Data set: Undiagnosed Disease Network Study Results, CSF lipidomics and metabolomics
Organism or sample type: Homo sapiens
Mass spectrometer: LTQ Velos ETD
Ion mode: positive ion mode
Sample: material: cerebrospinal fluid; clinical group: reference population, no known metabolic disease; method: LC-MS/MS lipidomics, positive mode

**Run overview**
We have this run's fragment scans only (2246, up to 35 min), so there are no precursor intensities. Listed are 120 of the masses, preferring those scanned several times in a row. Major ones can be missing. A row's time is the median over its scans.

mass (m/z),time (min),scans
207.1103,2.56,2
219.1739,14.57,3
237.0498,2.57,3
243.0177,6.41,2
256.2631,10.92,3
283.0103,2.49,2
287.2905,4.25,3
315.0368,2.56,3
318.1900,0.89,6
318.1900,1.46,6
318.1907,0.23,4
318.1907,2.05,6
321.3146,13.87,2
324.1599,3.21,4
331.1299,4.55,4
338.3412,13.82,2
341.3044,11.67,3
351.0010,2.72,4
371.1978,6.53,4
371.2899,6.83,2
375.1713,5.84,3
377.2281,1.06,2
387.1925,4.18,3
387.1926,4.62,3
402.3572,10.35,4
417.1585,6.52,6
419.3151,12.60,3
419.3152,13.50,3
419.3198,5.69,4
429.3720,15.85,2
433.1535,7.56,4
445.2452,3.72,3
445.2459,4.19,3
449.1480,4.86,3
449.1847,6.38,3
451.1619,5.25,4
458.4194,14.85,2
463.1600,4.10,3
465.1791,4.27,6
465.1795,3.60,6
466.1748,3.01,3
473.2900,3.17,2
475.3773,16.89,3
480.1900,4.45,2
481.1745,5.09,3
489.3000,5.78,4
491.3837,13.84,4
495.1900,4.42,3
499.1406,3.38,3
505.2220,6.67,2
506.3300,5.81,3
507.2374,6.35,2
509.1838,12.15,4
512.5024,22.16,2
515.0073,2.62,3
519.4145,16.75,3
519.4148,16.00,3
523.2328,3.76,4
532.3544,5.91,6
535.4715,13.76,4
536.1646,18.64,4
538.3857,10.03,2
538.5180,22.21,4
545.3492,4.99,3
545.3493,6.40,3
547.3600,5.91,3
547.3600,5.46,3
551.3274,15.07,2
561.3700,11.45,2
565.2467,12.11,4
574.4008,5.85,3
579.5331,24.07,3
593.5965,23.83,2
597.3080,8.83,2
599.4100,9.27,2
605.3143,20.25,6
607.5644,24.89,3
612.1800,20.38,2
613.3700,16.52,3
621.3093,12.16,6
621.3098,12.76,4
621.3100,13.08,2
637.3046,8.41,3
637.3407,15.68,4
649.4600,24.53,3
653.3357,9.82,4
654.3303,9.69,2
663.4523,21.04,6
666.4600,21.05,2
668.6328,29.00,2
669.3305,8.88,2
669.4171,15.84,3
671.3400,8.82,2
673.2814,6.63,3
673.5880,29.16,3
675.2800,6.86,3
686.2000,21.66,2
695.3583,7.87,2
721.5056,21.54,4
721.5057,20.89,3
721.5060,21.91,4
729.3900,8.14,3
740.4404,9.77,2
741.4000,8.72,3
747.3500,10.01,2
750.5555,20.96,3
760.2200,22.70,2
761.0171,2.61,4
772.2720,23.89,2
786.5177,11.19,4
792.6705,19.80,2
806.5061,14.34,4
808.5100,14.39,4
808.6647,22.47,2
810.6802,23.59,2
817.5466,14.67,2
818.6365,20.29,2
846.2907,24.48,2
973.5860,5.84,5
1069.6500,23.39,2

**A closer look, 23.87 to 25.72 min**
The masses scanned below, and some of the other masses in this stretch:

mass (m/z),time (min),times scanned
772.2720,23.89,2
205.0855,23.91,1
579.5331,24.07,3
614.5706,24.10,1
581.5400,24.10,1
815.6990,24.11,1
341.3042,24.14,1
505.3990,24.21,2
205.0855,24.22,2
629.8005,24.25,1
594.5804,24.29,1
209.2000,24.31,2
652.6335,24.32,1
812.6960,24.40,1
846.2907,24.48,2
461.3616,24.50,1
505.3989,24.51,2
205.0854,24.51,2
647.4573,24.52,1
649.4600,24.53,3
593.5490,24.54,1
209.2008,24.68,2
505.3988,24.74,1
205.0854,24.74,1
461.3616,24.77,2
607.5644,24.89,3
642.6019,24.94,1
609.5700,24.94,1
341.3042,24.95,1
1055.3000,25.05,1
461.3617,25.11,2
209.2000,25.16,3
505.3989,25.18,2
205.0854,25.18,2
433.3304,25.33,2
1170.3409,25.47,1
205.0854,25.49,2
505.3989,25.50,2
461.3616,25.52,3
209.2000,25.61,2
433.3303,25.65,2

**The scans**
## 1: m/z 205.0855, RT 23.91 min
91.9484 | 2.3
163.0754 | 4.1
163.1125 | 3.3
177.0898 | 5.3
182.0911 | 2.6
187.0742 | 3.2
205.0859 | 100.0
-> Tentative composition C12H13O3+.
Fragment ions: 163.0754 C10H11O2+ loss of C2H2O; 177.0898 C11H13O2+ loss of CO; 187.0742 C12H11O2+ loss of H2O; 205.0859 precursor

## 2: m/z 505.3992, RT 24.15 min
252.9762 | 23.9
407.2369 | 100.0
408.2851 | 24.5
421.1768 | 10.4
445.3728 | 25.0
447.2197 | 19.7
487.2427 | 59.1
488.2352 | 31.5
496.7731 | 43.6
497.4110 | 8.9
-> Tentative composition C30H53N2O4+. A better scan would help confirm this. Some main peaks are unassigned, so the spectrum may be mixed.

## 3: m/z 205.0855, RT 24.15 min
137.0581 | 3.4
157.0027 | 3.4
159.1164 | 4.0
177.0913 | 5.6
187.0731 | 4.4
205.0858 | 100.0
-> Ion C12H13O3+, likely [M+H]+ of C12H12O3; structure open.

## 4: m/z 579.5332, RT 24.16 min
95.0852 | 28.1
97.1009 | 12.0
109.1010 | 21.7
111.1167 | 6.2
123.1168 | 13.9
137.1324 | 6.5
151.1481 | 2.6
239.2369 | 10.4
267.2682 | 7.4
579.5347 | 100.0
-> Tentative composition C37H71O4+.
Fragment ions: 95.0852 C7H11+; 97.1009 C7H13+; 109.1010 C8H13+; 111.1167 C8H15+; 123.1168 C9H15+; 137.1324 C10H17+; 151.1481 C11H19+; 239.2369 C16H31O+; 267.2682 C18H35O+; 579.5347 precursor

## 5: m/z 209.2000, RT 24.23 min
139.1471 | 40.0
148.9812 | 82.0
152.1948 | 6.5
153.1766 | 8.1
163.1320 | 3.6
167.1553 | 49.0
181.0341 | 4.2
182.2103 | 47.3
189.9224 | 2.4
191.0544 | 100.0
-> Tentative composition C13H25N2+. A better scan would help confirm this. Some main peaks are unassigned, so the spectrum may be mixed.

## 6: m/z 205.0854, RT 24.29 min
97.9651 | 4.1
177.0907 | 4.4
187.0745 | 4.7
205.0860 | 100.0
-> Ion C12H13O3+, likely [M+H]+ of C12H12O3; structure open.
Fragment ions: 177.0907 C11H13O2+ loss of CO; 187.0745 C12H11O2+ loss of H2O; 205.0860 precursor
Possible structures for C12H12O3 [M+H]+ (probability): 10% 5-hydroxy-2,2-dimethylchromene-6-carbaldehyde, CC1(C)C=Cc2c(ccc(C=O)c2O)O1; 4% trispiro[2.1.25.1.29.13]dodecane-4,8,12-trione, O=C1C2(CC2)C(=O)C2(CC2)C(=O)C12CC2; 4% 1-(2-ethyl-5-hydroxy-1-benzofuran-4-yl)ethanone, CCc1cc2c(C(C)=O)c(O)ccc2o1; 3% 6-methoxy-1-oxo-3,4-dihydro-2H-naphthalene-2-carbaldehyde, COc1ccc2c(c1)CCC(C=O)C2=O; 79% none of these

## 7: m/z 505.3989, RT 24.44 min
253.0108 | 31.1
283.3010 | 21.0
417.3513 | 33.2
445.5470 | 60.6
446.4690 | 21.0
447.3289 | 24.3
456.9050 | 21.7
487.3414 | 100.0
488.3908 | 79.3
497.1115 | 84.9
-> Tentative composition C30H53N2O4+. A better scan would help confirm this.

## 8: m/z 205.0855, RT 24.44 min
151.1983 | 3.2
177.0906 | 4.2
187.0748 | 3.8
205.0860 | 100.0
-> Ion C12H13O3+, likely [M+H]+ of C12H12O3; structure open.
Fragment ions: 177.0906 C11H13O2+ loss of CO; 187.0748 C12H11O2+ loss of H2O; 205.0860 precursor
Possible structures for C12H12O3 [M+H]+ (probability): 10% 5-hydroxy-2,2-dimethylchromene-6-carbaldehyde, CC1(C)C=Cc2c(ccc(C=O)c2O)O1; 5% O=CC1C=CC=C2CCC3(OC3C=O)C21; 3% 6-methoxy-1-oxo-3,4-dihydro-2H-naphthalene-2-carbaldehyde, COc1ccc2c(c1)CCC(C=O)C2=O; 82% none of these

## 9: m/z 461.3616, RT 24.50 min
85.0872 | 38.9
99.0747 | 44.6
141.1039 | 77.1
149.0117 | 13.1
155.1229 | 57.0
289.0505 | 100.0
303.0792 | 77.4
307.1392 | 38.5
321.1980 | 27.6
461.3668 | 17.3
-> Composition C29H49O4+; not identified further. A better scan would help confirm this. Some main peaks are unassigned, so the spectrum may be mixed.

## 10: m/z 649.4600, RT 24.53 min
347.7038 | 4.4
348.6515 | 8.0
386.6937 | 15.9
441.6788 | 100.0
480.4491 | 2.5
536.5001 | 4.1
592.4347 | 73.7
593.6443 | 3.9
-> Tentative composition C42H64O3P+. What was isolated is the M+2 isotope of that ion.

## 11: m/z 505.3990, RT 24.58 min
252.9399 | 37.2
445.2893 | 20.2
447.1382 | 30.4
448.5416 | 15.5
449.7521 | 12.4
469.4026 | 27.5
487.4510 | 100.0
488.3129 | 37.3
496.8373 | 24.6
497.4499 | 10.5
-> Tentative composition C30H53N2O4+. A better scan would help confirm this.

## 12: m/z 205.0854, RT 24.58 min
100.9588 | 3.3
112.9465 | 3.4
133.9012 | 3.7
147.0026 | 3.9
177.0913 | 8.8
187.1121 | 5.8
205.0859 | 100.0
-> Composition C12H13O3+; not identified further. A better scan would help confirm this.

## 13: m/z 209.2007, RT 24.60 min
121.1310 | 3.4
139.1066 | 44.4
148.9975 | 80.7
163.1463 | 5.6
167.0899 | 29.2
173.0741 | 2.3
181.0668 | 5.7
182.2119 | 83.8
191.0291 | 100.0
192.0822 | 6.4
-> Composition C13H25N2+; not identified further. A better scan would help confirm this. Some main peaks are unassigned, so the spectrum may be mixed.

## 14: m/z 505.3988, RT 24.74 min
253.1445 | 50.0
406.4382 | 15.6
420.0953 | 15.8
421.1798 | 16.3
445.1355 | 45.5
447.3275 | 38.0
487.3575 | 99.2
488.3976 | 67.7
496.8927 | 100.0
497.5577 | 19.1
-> Tentative composition C30H53N2O4+. A better scan would help confirm this.

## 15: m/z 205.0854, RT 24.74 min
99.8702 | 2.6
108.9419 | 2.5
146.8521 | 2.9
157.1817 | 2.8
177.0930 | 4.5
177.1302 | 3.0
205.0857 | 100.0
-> Tentative composition C12H13O3+. A better scan would help confirm this.

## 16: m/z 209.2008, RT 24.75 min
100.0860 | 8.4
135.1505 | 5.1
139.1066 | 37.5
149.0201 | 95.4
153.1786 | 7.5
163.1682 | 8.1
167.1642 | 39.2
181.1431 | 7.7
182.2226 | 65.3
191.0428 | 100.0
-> Tentative composition C13H25N2+. A better scan would help confirm this. Some main peaks are unassigned, so the spectrum may be mixed.

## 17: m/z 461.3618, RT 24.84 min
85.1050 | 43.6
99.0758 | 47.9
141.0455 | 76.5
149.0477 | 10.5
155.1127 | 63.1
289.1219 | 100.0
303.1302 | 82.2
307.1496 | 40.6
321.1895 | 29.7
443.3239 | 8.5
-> Composition C29H49O4+; not identified further. A better scan would help confirm this. Some main peaks are unassigned, so the spectrum may be mixed.

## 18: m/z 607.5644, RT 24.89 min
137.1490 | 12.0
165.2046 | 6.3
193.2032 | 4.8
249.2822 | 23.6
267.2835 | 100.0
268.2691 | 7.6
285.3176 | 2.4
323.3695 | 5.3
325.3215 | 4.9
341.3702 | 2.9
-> Composition C39H75O4+; not identified further. A better scan would help confirm this.

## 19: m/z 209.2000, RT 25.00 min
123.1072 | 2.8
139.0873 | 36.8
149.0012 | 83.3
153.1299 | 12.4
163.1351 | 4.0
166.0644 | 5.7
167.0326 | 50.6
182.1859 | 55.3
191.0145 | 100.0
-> Tentative composition C13H25N2+. A better scan would help confirm this. Some main peaks are unassigned, so the spectrum may be mixed.

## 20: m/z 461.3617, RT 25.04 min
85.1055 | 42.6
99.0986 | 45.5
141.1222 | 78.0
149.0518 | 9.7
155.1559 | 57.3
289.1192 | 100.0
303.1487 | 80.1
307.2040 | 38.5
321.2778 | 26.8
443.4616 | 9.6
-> Composition C29H49O4+; not identified further. A better scan would help confirm this. Some main peaks are unassigned, so the spectrum may be mixed.

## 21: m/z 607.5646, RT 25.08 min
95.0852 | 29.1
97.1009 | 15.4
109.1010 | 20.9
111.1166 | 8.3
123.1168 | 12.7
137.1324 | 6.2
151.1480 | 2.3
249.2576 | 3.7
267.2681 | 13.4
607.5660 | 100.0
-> Composition C39H75O4+; not identified further.
Fragment ions: 95.0852 C7H11+; 97.1009 C7H13+; 109.1010 C8H13+; 111.1166 C8H15+; 123.1168 C9H15+; 137.1324 C10H17+; 151.1480 C11H19+; 249.2576 C18H33+; 267.2681 C18H35O+; 607.5660 precursor

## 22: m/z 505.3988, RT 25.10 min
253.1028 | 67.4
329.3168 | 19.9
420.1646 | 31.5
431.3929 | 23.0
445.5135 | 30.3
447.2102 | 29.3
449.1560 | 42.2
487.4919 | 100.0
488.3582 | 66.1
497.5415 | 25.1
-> Tentative composition C30H53N2O4+. A better scan would help confirm this.

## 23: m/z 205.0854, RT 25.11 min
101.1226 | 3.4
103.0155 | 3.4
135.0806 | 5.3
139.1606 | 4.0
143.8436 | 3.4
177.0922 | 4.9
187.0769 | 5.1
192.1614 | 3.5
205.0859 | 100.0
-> Tentative composition C12H13O3+.

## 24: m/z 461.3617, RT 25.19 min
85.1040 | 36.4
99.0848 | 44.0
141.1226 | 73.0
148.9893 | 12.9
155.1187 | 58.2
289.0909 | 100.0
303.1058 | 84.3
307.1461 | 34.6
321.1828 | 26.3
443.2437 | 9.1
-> Tentative composition C29H49O4+. A better scan would help confirm this. Some main peaks are unassigned, so the spectrum may be mixed.

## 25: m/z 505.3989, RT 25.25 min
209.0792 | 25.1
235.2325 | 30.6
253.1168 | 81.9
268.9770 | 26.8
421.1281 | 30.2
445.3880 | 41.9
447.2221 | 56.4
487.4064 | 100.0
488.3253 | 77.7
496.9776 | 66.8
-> Tentative composition C30H53N2O4+. A better scan would help confirm this.

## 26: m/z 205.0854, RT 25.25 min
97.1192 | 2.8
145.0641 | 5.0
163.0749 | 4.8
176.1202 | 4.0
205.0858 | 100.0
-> Ion C12H13O3+, likely [M+H]+ of C12H12O3; structure open.
Fragment ions: 145.0641 C10H9O+ loss of C2H4O2; 163.0749 C10H11O2+ loss of C2H2O; 205.0858 precursor
Possible structures for C12H12O3 [M+H]+ (probability): 28% (6,7-dimethyl-1-benzofuran-3-yl) acetate, CC(=O)Oc1coc2c(C)c(C)ccc12; 72% none of these

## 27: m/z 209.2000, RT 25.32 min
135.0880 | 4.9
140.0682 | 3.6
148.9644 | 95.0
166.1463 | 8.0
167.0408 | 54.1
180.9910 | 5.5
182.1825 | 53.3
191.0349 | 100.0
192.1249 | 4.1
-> Tentative composition C13H25N2+. A better scan would help confirm this. Some main peaks are unassigned, so the spectrum may be mixed.

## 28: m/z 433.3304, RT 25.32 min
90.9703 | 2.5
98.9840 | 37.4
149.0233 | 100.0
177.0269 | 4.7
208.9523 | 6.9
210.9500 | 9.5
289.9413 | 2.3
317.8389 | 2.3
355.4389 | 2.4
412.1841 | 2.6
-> Tentative composition C27H45O4+.
Fragment ions: 149.0233 C8H5O3+
Possible structures for C27H44O4 [M+H]+ (probability): 16% 2-O-decyl 1-O-nonyl benzene-1,2-dicarboxylate, CCCCCCCCCCOC(=O)c1ccccc1C(=O)OCCCCCCCCC; 84% none of these

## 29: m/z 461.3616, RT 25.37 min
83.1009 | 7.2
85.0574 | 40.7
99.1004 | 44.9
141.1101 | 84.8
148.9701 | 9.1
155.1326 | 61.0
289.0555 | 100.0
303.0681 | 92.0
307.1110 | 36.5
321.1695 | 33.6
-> Composition C29H49O4+; not identified further. A better scan would help confirm this. Some main peaks are unassigned, so the spectrum may be mixed.

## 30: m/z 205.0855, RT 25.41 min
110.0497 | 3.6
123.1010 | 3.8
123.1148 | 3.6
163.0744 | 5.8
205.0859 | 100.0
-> Tentative composition C12H13O3+. A better scan would help confirm this.

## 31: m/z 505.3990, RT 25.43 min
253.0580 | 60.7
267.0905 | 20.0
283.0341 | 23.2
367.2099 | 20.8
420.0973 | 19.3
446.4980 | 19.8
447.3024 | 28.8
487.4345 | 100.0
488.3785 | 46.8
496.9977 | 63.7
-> Tentative composition C30H53N2O4+. A better scan would help confirm this.

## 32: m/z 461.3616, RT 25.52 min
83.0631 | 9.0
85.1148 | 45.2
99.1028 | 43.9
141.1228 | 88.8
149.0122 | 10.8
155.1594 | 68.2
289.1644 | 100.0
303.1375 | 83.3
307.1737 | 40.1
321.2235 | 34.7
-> Tentative composition C29H49O4+. A better scan would help confirm this. Some main peaks are unassigned, so the spectrum may be mixed.

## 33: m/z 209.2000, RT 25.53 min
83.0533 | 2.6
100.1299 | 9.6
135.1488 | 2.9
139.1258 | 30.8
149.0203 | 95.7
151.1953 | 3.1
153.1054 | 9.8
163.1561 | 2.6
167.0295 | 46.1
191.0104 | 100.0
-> Composition C13H25N2+; not identified further. A better scan would help confirm this. Some main peaks are unassigned, so the spectrum may be mixed.

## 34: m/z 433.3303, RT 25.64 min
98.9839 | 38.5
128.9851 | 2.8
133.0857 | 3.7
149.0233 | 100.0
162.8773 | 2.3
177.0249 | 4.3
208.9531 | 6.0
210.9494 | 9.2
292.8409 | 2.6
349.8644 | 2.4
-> Tentative composition C27H45O4+.
Fragment ions: 149.0233 C8H5O3+
Possible structures for C27H44O4 [M+H]+ (probability): 16% 2-O-decyl 1-O-nonyl benzene-1,2-dicarboxylate, CCCCCCCCCCOC(=O)c1ccccc1C(=O)OCCCCCCCCC; 84% none of these

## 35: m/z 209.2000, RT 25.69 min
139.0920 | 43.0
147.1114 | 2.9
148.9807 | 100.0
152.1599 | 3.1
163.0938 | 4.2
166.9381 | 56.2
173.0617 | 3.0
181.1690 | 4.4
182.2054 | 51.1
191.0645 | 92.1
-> Composition C13H25N2+; not identified further. A better scan would help confirm this. Some main peaks are unassigned, so the spectrum may be mixed.

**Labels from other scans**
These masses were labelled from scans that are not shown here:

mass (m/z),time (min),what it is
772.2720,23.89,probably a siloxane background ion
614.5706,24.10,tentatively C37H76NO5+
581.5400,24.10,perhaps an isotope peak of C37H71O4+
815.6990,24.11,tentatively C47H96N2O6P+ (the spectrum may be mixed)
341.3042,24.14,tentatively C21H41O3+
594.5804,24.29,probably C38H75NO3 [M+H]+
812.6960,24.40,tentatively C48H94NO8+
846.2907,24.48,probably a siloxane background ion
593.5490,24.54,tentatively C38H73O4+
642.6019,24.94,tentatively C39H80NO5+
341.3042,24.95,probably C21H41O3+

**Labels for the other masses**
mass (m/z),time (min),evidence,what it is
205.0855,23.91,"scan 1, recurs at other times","tentatively C12H13O3+ (perhaps background, or a peak's tail)"
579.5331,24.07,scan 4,tentatively C37H71O4+
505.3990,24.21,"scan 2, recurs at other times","tentatively C30H53N2O4+ (the spectrum may be mixed) (perhaps background, or a peak's tail)"
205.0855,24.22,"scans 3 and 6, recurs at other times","probably C12H12O3 [M+H]+ (perhaps background, or a peak's tail)"
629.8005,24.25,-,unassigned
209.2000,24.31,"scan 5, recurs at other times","tentatively C13H25N2+ (the spectrum may be mixed) (perhaps background, or a peak's tail)"
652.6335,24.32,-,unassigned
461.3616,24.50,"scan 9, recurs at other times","probably C29H49O4+ (the spectrum may be mixed) (perhaps background, or a peak's tail)"
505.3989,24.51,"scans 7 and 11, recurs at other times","tentatively C30H53N2O4+ (perhaps background, or a peak's tail)"
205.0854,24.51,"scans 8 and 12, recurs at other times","probably C12H12O3 [M+H]+ (perhaps background, or a peak's tail)"
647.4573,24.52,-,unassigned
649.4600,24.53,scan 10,perhaps an isotope peak of C42H64O3P+
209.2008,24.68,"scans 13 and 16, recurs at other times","probably C13H25N2+ (the spectrum may be mixed) (perhaps background, or a peak's tail)"
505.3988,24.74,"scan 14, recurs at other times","tentatively C30H53N2O4+ (perhaps background, or a peak's tail)"
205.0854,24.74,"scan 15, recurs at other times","tentatively C12H13O3+ (perhaps background, or a peak's tail)"
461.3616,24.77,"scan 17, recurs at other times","probably C29H49O4+ (the spectrum may be mixed) (perhaps background, or a peak's tail)"
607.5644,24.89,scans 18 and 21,probably C39H75O4+
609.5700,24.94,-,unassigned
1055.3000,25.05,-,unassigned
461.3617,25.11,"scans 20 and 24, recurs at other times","probably C29H49O4+ (the spectrum may be mixed) (perhaps background, or a peak's tail)"
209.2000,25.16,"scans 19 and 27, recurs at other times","tentatively C13H25N2+ (the spectrum may be mixed) (perhaps background, or a peak's tail)"
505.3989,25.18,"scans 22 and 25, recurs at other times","tentatively C30H53N2O4+ (perhaps background, or a peak's tail)"
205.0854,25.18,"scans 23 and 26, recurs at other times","probably C12H12O3 [M+H]+ (perhaps background, or a peak's tail)"
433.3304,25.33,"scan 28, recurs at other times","tentatively C27H45O4+ (perhaps background, or a peak's tail)"
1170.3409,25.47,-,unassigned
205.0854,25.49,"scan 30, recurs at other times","tentatively C12H13O3+ (perhaps background, or a peak's tail)"
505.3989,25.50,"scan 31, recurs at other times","tentatively C30H53N2O4+ (perhaps background, or a peak's tail)"
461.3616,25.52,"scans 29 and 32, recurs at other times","probably C29H49O4+ (the spectrum may be mixed) (perhaps background, or a peak's tail)"
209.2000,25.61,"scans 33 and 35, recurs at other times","probably C13H25N2+ (the spectrum may be mixed) (perhaps background, or a peak's tail)"
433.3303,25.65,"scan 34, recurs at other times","tentatively C27H45O4+ (perhaps background, or a peak's tail)"